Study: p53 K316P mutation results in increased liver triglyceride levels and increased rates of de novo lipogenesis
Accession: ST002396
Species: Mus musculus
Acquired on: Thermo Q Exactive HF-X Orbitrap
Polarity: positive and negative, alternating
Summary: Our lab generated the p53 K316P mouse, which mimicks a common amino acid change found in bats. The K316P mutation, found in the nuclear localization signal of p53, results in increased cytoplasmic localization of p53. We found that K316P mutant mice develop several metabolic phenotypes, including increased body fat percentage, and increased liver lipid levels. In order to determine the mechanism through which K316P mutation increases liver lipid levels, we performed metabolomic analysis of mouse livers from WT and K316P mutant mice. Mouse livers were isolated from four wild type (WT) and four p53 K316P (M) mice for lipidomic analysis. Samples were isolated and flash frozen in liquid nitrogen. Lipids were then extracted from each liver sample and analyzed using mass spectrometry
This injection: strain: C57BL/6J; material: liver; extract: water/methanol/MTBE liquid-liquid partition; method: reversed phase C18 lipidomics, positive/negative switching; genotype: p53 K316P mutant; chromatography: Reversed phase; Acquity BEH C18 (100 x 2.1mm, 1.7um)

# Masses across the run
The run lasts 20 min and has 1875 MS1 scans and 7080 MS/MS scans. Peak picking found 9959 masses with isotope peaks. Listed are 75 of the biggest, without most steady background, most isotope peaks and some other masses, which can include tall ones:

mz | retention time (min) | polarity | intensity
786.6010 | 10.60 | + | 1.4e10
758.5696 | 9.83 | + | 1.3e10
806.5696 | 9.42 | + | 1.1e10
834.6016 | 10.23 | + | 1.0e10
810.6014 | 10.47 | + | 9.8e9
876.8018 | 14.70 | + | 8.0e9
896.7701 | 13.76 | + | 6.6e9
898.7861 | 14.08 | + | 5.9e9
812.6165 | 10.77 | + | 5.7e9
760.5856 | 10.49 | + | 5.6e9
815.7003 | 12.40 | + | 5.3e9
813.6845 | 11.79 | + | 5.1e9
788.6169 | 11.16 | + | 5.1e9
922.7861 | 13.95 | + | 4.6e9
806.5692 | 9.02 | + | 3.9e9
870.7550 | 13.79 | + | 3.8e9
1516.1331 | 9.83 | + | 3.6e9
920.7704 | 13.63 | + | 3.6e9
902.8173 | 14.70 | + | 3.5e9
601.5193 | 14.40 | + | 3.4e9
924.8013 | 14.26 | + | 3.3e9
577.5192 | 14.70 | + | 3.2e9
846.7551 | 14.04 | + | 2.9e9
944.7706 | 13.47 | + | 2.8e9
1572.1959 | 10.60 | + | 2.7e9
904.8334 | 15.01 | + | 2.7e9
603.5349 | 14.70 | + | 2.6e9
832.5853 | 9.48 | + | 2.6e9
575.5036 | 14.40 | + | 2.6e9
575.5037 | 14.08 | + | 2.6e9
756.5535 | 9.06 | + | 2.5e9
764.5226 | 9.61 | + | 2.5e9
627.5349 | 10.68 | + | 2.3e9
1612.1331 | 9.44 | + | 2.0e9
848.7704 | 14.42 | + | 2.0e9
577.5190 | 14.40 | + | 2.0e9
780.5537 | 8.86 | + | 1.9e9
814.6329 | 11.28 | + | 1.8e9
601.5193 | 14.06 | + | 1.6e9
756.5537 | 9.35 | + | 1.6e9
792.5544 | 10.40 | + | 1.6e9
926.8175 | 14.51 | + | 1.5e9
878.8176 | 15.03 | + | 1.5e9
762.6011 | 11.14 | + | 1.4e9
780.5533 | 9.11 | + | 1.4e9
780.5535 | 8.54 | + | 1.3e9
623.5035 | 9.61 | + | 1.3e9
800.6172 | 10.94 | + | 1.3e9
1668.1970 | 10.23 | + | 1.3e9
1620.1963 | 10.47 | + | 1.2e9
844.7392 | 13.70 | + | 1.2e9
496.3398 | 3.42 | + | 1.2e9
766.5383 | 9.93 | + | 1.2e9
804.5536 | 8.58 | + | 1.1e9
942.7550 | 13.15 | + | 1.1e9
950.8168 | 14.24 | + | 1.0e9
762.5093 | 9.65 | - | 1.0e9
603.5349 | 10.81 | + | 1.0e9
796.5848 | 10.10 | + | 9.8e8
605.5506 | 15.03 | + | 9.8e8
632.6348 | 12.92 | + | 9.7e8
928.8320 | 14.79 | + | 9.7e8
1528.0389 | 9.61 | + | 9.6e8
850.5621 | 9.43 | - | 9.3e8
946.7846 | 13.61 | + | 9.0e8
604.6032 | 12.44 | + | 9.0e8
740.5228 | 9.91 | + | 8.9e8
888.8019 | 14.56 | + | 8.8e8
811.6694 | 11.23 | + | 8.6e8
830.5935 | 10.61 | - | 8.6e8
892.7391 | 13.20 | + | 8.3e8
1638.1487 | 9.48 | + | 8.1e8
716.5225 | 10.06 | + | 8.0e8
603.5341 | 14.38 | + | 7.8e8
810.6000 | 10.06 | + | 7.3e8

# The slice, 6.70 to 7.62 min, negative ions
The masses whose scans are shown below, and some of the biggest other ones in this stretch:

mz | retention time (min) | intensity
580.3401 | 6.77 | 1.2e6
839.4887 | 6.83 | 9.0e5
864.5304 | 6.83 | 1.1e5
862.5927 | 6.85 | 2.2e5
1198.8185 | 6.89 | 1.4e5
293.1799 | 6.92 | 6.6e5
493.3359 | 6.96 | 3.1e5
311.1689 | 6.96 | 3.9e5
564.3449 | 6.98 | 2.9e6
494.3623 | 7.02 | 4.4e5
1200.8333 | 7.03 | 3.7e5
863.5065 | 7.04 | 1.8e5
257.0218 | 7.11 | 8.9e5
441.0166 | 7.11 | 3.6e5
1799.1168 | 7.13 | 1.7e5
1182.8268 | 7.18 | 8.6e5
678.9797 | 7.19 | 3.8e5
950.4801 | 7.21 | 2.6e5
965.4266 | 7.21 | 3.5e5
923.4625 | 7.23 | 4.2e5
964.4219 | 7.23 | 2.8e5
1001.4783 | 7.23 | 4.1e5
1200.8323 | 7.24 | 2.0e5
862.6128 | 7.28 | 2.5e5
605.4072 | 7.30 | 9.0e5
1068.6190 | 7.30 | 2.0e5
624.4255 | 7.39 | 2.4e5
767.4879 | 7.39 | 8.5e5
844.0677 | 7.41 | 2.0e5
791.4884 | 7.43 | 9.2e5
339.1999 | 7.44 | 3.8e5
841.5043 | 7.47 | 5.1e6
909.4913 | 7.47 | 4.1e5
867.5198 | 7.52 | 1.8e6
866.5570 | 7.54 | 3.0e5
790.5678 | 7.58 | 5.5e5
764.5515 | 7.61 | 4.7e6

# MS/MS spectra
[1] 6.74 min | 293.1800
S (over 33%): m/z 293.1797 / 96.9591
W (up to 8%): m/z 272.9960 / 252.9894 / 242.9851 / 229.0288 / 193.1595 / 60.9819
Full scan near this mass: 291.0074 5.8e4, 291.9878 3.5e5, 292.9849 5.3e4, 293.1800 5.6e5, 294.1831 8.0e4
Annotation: Likely formula C14H30O4S ([M-H]-, ion C14H29O4S-).

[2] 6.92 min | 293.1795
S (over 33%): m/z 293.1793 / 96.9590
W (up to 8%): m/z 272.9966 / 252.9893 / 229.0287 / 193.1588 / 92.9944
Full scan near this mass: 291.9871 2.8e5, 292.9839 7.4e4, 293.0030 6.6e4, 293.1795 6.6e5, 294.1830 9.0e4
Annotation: Likely formula C14H30O4S ([M-H]-, ion C14H29O4S-).

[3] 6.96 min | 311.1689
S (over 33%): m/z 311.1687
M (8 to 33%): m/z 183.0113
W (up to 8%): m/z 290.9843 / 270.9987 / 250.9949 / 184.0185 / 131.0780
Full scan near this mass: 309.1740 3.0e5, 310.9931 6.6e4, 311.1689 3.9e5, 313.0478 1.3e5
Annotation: Composition C17H27O3S-; not identified further.

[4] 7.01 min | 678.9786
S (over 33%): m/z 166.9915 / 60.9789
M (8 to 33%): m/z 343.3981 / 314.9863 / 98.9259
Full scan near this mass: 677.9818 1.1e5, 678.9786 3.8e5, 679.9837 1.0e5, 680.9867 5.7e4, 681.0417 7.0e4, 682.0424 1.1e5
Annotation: Reads as inorganic or metal-containing ion. This scan alone may not settle the call.

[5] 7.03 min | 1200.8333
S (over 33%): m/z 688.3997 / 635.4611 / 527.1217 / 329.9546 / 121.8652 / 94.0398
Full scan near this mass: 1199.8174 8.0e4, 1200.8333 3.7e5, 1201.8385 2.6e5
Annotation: Best ion formula, uncertain: C62H110N11O12-. Some main peaks are unassigned, so the spectrum may be mixed.

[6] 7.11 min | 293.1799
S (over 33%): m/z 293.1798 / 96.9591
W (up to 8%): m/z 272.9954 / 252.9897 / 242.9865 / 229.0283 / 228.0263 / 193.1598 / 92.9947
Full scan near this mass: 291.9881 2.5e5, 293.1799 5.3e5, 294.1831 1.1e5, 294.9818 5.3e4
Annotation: Likely formula C14H30O4S ([M-H]-, ion C14H29O4S-).

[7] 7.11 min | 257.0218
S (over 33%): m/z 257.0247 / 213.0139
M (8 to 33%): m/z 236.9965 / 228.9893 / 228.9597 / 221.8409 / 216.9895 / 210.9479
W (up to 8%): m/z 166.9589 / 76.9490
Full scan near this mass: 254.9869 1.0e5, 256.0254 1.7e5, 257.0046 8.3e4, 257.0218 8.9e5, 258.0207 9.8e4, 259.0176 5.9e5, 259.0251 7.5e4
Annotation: Reads as nickel adduct ion (NiC6H16N2O3Cl-).

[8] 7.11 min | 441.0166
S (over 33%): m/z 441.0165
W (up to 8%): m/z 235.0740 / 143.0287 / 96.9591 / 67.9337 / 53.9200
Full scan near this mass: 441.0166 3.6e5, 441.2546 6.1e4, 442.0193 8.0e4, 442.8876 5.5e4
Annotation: Reads as inorganic or metal-containing ion.

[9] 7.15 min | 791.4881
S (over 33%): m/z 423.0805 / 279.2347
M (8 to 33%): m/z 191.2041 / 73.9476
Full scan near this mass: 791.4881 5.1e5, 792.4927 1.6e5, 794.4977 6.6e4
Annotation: Best ion formula, uncertain: C44H72O10P-.

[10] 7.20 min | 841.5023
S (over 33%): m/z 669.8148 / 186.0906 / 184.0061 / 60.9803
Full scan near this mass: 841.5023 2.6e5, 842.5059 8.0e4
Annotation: Best ion formula, uncertain: C48H74O10P-. This scan alone may not settle the call. Some main peaks are unassigned, so the spectrum may be mixed.

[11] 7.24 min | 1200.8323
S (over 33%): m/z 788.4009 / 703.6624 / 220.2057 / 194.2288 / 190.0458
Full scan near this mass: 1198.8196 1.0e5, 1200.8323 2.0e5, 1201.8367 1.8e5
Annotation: [M-H]- of C62H111N11O12; a weak lead is CC=CCC(C)C(O)C1C(=O)NC(CC)C(=O)N(C)CC(=O)N(C)C(C(C)CC)C(=O)NC(C(C)C)C(=O)N(C)C(CC(C)C)C(=O)NC(C)C(=O)NC(C)C(=O)N(C)C(CC(C)C)C(=O)N(C)C(CC(C)C)C(=O)N(C)C(C(C)C)C(=O)N1C or something close to it.
Fragment ions: 788.4009 = C36H54N9O11-

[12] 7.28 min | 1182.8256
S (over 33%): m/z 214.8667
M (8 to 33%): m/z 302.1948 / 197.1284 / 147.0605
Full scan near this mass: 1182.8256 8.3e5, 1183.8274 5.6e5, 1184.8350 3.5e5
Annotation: Best ion formula, uncertain: C62H108N11O11-. Another ion of the same compound would help confirm this. Some main peaks are unassigned, so the spectrum may be mixed.

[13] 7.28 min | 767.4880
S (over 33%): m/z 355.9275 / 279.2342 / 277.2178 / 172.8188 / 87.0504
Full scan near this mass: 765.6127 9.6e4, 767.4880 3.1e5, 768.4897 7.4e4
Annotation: Likely formula C42H73O10P ([M-H]-, ion C42H72O10P-).
Fragment ions: 277.2178 = C18H29O2-; 279.2342 = C18H31O2-

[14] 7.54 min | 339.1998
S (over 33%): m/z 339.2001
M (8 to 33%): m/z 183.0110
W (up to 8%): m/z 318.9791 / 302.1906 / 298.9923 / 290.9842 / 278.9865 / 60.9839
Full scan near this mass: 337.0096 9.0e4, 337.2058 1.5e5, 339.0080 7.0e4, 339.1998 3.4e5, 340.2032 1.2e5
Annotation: Likely formula C19H32O3S ([M-H]-, ion C19H31O3S-).

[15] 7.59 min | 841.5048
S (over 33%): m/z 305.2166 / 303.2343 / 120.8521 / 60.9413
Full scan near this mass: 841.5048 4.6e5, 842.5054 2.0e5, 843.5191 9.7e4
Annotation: Best ion formula, uncertain: C48H74O10P-. Some main peaks are unassigned, so the spectrum may be mixed.

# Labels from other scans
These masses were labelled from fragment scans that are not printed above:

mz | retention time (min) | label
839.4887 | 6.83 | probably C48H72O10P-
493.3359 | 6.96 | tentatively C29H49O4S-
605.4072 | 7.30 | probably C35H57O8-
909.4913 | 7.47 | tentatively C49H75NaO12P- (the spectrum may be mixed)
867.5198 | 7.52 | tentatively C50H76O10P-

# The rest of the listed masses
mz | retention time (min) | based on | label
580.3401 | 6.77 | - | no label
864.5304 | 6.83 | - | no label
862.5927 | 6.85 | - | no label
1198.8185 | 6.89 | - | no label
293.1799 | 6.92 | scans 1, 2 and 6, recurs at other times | probably C14H30O4S [M-H]- (perhaps background, or a peak's tail)
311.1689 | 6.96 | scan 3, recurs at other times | probably C17H27O3S- (perhaps background, or a peak's tail)
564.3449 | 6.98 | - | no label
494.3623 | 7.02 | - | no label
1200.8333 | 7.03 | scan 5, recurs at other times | tentatively C62H110N11O12- (the spectrum may be mixed) (perhaps background, or a peak's tail)
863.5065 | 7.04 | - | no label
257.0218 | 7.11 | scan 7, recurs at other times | probably a nickel adduct ion (perhaps background, or a peak's tail)
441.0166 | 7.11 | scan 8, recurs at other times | probably an inorganic or metal-containing ion (perhaps background, or a peak's tail)
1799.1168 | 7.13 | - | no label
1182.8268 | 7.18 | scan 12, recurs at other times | tentatively C62H108N11O11- (the spectrum may be mixed) (perhaps background, or a peak's tail)
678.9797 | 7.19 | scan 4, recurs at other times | probably an inorganic or metal-containing ion (perhaps background, or a peak's tail)
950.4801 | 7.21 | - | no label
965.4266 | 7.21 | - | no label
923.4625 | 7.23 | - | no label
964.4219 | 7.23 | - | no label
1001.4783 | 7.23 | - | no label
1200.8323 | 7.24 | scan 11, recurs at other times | tentatively CC=CCC(C)C(O)C1C(=O)NC(CC)C(=O)N(C)CC(=O)N(C)C(C(C)CC)C(=O)NC(C(C)C)C(=O)N(C)C(CC(C)C)C(=O)NC(C)C(=O)NC(C)C(=O)N(C)C(CC(C)C)C(=O)N(C)C(CC(C)C)C(=O)N(C)C(C(C)C)C(=O)N1C or an isomer, C62H111N11O12 [M-H]- (perhaps background, or a peak's tail)
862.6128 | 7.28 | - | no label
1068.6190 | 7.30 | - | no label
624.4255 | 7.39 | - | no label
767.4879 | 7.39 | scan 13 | probably C42H73O10P [M-H]-
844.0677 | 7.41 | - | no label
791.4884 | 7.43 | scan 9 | tentatively C44H72O10P-
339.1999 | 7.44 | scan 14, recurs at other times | probably C19H32O3S [M-H]- (perhaps background, or a peak's tail)
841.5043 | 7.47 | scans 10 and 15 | tentatively C48H74O10P- (the spectrum may be mixed)
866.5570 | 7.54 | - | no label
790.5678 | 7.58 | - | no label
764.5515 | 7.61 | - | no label